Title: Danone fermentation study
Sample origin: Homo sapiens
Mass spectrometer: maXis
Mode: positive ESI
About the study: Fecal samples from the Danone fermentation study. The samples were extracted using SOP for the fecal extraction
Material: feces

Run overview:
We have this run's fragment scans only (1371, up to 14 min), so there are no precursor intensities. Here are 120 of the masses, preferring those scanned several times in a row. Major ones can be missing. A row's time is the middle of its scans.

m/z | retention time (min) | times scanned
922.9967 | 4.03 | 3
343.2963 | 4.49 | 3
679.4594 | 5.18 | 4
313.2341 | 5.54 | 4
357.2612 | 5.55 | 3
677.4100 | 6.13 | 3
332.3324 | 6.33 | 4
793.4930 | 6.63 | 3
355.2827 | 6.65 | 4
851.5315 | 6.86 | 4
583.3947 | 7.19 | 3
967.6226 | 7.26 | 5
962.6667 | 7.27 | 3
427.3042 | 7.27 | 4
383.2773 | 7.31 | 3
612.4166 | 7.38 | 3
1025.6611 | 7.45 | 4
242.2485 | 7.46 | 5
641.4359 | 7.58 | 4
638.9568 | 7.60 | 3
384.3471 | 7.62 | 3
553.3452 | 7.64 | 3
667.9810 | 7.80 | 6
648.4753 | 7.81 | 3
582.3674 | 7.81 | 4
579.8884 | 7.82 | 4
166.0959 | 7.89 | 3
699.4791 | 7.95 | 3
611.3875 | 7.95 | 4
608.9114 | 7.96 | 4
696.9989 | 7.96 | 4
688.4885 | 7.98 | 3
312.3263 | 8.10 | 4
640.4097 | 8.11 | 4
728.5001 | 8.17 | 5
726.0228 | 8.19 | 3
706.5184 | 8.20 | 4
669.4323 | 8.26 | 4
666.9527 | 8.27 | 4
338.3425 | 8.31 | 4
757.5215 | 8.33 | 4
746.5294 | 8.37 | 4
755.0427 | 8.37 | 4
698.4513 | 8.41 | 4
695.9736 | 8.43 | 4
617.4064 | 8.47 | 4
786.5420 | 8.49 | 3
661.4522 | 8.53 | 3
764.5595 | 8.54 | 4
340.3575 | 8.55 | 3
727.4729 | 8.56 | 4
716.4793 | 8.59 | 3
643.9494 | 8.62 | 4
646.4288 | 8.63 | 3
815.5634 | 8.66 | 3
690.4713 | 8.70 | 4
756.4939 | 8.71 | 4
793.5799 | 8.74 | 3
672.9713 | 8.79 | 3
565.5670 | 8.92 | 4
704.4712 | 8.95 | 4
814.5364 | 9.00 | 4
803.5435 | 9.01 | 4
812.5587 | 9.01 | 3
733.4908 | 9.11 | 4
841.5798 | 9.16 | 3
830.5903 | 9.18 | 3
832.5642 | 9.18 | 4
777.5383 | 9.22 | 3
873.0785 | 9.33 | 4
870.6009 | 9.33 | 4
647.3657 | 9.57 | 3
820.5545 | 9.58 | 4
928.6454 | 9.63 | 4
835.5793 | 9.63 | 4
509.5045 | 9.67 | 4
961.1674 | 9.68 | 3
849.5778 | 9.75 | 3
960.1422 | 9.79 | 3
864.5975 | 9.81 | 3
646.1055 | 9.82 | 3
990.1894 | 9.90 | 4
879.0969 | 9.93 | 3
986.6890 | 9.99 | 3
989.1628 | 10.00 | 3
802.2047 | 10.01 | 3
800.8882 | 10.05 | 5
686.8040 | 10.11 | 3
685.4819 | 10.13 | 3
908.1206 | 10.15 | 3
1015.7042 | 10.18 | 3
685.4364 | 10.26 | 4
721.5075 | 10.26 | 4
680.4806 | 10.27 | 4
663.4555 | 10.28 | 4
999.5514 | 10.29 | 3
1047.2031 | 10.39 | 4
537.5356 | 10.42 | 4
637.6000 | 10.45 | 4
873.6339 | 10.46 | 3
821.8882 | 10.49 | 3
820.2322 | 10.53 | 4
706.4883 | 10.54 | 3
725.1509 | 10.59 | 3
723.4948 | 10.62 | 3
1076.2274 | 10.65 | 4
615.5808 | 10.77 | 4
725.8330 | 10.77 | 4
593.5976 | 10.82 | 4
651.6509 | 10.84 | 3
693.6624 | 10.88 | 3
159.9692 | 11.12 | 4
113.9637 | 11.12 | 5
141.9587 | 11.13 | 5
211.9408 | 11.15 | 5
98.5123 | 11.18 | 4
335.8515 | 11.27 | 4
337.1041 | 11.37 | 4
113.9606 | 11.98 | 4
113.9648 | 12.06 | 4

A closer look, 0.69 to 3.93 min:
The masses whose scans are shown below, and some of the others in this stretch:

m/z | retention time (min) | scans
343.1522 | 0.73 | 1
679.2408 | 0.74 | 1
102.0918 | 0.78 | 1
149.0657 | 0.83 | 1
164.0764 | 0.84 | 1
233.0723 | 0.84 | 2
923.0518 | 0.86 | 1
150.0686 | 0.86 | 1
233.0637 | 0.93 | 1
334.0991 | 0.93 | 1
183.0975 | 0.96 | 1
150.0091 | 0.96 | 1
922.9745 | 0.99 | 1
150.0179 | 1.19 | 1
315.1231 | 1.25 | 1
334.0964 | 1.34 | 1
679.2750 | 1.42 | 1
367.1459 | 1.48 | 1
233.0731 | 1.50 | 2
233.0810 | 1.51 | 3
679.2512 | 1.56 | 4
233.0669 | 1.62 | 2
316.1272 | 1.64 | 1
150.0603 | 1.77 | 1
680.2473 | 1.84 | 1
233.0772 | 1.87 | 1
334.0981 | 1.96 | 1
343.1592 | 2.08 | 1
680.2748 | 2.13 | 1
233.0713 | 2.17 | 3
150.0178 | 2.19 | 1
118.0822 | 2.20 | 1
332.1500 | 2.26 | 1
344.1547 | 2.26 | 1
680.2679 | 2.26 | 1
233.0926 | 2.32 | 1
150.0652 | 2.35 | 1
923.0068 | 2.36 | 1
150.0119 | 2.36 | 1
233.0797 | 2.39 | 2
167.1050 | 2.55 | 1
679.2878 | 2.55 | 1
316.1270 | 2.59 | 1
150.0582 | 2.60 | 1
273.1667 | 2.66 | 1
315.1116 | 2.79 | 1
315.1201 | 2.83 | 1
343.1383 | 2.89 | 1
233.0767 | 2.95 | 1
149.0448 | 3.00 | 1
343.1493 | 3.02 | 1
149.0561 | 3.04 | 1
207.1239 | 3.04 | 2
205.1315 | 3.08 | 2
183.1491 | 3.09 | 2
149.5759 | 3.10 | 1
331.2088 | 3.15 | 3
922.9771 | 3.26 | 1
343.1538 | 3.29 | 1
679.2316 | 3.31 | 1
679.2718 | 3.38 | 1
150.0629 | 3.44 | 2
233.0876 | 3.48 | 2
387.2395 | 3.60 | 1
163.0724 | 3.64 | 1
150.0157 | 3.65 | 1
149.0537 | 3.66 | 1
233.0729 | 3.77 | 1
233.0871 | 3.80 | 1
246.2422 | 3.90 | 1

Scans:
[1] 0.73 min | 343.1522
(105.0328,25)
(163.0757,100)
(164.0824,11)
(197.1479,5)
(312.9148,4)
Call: [M+H]+ of C20H22O5; a weak lead is Di(propylene glycol) dibenzoate, CC(COCC(C)OC(=O)c1ccccc1)OC(=O)c1ccccc1 or something close to it. A better scan would help confirm this. Estimated probability 0.68.
Fragment ions: 105.0328 C7H5O+; 163.0757 C10H11O2+ (loss of C10H12O3); 164.0824 C10H12O2+•
Ranked candidates for C20H22O5 [M+H]+: Di(propylene glycol) dibenzoate, CC(COCC(C)OC(=O)c1ccccc1)OC(=O)c1ccccc1 (36%); 2-(2-benzoyloxypropoxy)propyl benzoate, CC(COC(=O)c1ccccc1)OCC(C)OC(=O)c1ccccc1 (8%); 3-(3-benzoyloxypropoxy)propyl benzoate, O=C(OCCCOCCCOC(=O)c1ccccc1)c1ccccc1 (7%); 2-(1-benzoyloxypropan-2-yloxy)propyl benzoate, CC(COC(=O)c1ccccc1)OC(C)COC(=O)c1ccccc1 (6%); none of these (43%)

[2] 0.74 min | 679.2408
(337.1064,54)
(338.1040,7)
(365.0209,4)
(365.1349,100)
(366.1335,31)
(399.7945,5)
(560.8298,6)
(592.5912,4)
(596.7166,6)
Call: Best ion formula, uncertain: C35H35N8O5S+. A better scan would help confirm this. Estimated probability 0.60.
Ranked candidates for C35H34N8O5S [M+H]+: [C-]#[N+]C(=Cc1cc2c(s1)-c1ccc(N(C)CCOC(=O)NCc3ccc(COc4nc(N)nc5nc[nH]c45)cc3)cc1C2(C)C)C(=O)OC (17%); COC(=O)C(C#N)=Cc1cc2c(s1)-c1ccc(N(C)CCOC(=O)NCc3ccc(COc4nc(N)nc5nc[nH]c45)cc3)cc1C2(C)C (7%); none of these (76%)

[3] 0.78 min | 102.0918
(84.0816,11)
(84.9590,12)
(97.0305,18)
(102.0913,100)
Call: Best ion formula, uncertain: C5H12NO+.

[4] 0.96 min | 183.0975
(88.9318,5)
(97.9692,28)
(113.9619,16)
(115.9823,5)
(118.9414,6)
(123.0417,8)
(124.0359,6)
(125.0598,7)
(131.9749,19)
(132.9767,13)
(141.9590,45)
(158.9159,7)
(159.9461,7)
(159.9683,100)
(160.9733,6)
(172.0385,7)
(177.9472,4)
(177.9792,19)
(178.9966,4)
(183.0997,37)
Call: Reads as inorganic or metal-containing ion. Estimated probability 0.80.

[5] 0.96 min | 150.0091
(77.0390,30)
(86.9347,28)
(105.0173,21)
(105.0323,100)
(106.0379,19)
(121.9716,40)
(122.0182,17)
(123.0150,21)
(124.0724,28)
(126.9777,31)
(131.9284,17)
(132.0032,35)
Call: No confident match or formula.

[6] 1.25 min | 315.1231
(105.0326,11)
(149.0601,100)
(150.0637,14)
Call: Tentatively Diethylene glycol dibenzoate, O=C(OCCOCCOC(=O)c1ccccc1)c1ccccc1 (C18H18O5, [M+H]+). Estimated probability 0.62.
Fragment ions: 105.0326 C7H5O+; 149.0601 C9H9O2+ (loss of C9H10O3)
Ranked candidates for C18H18O5 [M+H]+: Diethylene glycol dibenzoate, O=C(OCCOCCOC(=O)c1ccccc1)c1ccccc1 (62%); none of these (38%)

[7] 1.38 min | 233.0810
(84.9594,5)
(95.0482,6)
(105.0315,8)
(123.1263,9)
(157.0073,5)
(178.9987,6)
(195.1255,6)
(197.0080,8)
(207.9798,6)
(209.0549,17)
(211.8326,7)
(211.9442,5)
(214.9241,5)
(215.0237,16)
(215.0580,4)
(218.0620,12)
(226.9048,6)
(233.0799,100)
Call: Best ion formula, uncertain: C13H13O4+. A better scan would help confirm this.

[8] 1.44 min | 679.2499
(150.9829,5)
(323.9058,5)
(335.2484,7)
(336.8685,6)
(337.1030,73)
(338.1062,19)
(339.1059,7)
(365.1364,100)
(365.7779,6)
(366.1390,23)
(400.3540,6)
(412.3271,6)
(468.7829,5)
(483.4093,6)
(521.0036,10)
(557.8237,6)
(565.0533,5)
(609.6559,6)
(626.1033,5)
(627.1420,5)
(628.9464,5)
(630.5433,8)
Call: Tentative formulas, best first: C35H39N2O12+, score 0.12.

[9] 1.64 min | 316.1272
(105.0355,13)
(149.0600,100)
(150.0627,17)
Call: Tentatively Diethylene glycol dibenzoate, O=C(OCCOCCOC(=O)c1ccccc1)c1ccccc1 (C18H18O5, [M+H]+). What was isolated is the M+1 isotope of that ion. Estimated probability 0.55.

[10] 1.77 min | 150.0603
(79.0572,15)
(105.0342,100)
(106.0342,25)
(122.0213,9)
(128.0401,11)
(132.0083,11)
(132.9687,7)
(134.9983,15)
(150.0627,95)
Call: Best ion formula, uncertain: C7H10NaO2+. What was isolated is the M+1 isotope of that ion.

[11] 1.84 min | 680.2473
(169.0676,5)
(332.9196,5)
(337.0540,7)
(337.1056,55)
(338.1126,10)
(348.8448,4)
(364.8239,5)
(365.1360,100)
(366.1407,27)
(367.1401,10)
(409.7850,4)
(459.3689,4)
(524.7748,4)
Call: Best ion formula, uncertain: C35H35N8O5S+. What was isolated is the M+1 isotope of that ion. Estimated probability 0.66.

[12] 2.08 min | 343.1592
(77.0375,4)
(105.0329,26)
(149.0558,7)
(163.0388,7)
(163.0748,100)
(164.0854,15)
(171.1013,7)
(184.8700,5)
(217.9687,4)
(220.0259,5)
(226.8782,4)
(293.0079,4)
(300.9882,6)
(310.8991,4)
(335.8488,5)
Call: Tentative formulas, best first: C13H27O10+, score 0.12.

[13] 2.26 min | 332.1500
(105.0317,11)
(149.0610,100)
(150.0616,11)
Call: Best ion formula, uncertain: C18H22NO5+. Another ion of the same compound would help confirm this.

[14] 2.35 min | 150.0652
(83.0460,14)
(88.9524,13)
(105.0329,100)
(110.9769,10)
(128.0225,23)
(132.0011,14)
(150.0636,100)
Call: Best ion formula, uncertain: C7H8N3O+. A better scan would help confirm this.

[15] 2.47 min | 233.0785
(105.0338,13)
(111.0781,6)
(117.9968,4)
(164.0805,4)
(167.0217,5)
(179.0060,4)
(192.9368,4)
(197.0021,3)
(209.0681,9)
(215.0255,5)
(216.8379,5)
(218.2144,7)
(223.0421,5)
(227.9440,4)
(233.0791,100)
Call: Composition C11H14NaO4+; not identified further. Another ion of the same compound would help confirm this.

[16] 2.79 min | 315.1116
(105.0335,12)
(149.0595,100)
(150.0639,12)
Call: Tentative formulas, best first: C12H19N4O4S+, score 0.10.

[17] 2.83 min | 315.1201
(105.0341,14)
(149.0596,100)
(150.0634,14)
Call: Tentatively Diethylene glycol dibenzoate, O=C(OCCOCCOC(=O)c1ccccc1)c1ccccc1 (C18H18O5, [M+H]+). Estimated probability 0.62.
Fragment ions: 105.0341 C7H5O+; 149.0596 C9H9O2+ (loss of C9H10O3)
Ranked candidates for C18H18O5 [M+H]+: Diethylene glycol dibenzoate, O=C(OCCOCCOC(=O)c1ccccc1)c1ccccc1 (62%); none of these (38%)

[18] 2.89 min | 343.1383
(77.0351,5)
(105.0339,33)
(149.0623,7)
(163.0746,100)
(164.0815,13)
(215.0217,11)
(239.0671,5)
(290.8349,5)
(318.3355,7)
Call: Best ion formula, uncertain: C16H23O8+. Another ion of the same compound would help confirm this. Estimated probability 0.51.
Fragment ions: 105.0339 C7H5O+; 163.0746 C10H11O2+ (loss of C6H12O6)

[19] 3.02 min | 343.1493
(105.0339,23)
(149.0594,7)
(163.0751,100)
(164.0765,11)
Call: Tentative formulas, best first: C15H23N2O7+, score 0.12.

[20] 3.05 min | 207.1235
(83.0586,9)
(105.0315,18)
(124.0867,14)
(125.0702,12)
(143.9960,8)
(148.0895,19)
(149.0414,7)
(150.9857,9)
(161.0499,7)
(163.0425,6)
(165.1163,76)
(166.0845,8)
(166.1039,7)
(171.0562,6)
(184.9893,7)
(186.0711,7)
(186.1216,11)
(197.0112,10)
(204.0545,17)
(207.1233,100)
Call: Best ion formula, uncertain: C10H15N4O+. A better scan would help confirm this.

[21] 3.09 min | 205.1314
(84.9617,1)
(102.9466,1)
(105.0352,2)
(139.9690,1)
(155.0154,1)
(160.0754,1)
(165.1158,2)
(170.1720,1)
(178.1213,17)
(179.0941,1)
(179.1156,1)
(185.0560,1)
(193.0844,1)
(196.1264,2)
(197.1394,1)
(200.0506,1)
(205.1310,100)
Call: Best ion formula, uncertain: C10H18N2NaO+. A better scan would help confirm this.

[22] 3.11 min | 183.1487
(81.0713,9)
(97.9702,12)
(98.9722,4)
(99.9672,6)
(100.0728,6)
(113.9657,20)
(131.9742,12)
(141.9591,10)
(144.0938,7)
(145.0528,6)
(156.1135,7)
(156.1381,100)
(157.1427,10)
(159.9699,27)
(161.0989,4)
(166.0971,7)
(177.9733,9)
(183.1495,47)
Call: Ion C10H19N2O+, likely [M+H]+ of C10H18N2O; structure open. Estimated probability 0.88.
Fragment ions: 156.1381 C9H18NO+ (loss of HCN); 183.1495 C10H19N2O+ (precursor)

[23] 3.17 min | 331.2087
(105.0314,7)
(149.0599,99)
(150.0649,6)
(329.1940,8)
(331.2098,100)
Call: No annotation.

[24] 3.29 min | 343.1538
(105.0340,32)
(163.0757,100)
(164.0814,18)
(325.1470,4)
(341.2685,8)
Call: Best ion formula, uncertain: C20H23O5+. Another ion of the same compound would help confirm this. Estimated probability 0.89.
Fragment ions: 105.0340 C7H5O+; 163.0757 C10H11O2+ (loss of C10H12O3)

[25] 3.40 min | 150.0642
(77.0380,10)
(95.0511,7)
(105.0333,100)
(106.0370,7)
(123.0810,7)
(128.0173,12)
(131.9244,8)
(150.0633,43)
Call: By mass alone: 77.0380 C6H5+.

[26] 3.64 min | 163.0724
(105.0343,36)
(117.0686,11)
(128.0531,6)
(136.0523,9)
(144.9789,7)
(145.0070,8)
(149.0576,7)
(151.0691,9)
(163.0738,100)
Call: Best ion formula, uncertain: C8H12NaO2+. A better scan would help confirm this.

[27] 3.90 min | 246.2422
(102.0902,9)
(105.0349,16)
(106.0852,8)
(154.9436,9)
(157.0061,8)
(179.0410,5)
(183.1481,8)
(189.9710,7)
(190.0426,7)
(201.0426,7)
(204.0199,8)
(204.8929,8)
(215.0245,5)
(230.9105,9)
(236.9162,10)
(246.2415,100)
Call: Best ion formula, uncertain: C14H32NO2+.

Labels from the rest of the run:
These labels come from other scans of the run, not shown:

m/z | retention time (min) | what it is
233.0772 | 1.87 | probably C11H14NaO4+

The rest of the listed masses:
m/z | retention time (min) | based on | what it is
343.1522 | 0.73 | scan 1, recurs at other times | tentatively Di(propylene glycol) dibenzoate or an isomer, C20H22O5 [M+H]+, usually a lab contaminant (perhaps background, or a peak's tail)
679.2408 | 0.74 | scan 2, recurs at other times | tentatively C35H35N8O5S+ (perhaps background, or a peak's tail)
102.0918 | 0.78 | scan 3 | tentatively C5H12NO+
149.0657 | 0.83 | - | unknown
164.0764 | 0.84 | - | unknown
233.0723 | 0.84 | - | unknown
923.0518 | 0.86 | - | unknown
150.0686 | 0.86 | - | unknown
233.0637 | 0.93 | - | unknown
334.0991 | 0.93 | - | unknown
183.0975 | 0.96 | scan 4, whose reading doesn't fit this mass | unknown
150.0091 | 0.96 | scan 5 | unknown
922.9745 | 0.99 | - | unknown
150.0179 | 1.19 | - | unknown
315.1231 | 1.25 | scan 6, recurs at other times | tentatively Diethylene glycol dibenzoate, C18H18O5 [M+H]+, usually a lab contaminant (perhaps background, or a peak's tail)
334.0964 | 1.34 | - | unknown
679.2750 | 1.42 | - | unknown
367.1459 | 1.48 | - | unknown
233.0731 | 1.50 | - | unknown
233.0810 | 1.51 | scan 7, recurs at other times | tentatively C13H13O4+ (perhaps background, or a peak's tail)
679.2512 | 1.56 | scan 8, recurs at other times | unknown (perhaps background, or a peak's tail)
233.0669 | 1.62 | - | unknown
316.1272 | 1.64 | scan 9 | perhaps an isotope peak of C18H19O5+
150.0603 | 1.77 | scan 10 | perhaps an isotope peak of C7H10NaO2+
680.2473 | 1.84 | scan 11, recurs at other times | perhaps an isotope peak of C35H35N8O5S+ (perhaps background, or a peak's tail)
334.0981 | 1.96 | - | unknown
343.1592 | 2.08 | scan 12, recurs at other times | unknown (perhaps background, or a peak's tail)
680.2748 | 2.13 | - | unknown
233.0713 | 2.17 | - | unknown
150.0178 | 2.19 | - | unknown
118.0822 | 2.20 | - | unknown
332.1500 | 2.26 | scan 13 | tentatively C18H22NO5+
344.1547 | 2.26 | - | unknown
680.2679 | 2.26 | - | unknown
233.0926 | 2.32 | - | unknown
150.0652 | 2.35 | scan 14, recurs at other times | tentatively C7H8N3O+ (perhaps background, or a peak's tail)
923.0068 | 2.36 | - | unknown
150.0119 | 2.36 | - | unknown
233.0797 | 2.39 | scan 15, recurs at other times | probably C11H14NaO4+ (perhaps background, or a peak's tail)
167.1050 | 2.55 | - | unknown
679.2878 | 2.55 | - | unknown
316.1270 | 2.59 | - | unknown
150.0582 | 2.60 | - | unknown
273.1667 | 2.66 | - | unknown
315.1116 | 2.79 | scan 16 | unknown
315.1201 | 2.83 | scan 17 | tentatively Diethylene glycol dibenzoate, C18H18O5 [M+H]+, usually a lab contaminant
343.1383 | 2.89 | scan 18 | tentatively C16H23O8+
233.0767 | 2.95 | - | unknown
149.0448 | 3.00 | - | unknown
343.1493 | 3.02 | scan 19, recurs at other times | unknown (perhaps background, or a peak's tail)
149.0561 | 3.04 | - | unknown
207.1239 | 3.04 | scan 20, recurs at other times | tentatively C10H15N4O+ (perhaps background, or a peak's tail)
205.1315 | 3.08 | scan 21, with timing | probably [M+Na]+ of the molecule that gives 183.1491 (C10H18N2O)
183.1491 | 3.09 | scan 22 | probably C10H18N2O [M+H]+
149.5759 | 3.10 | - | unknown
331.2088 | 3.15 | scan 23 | unknown
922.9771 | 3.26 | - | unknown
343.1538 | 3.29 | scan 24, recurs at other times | tentatively C20H23O5+ (perhaps background, or a peak's tail)
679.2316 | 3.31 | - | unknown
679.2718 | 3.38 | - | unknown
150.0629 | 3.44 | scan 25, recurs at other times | unknown (perhaps background, or a peak's tail)
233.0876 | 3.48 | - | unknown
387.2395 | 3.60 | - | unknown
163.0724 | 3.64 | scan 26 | tentatively C8H12NaO2+
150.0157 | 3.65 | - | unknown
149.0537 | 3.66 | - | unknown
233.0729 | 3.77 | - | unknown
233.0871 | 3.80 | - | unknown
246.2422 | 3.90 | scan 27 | tentatively C14H32NO2+

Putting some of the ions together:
- At 3.09 min, 2 masses probably come from one molecule, C10H18N2O: 183.1491 [M+H]+ and 205.1315 [M+Na]+.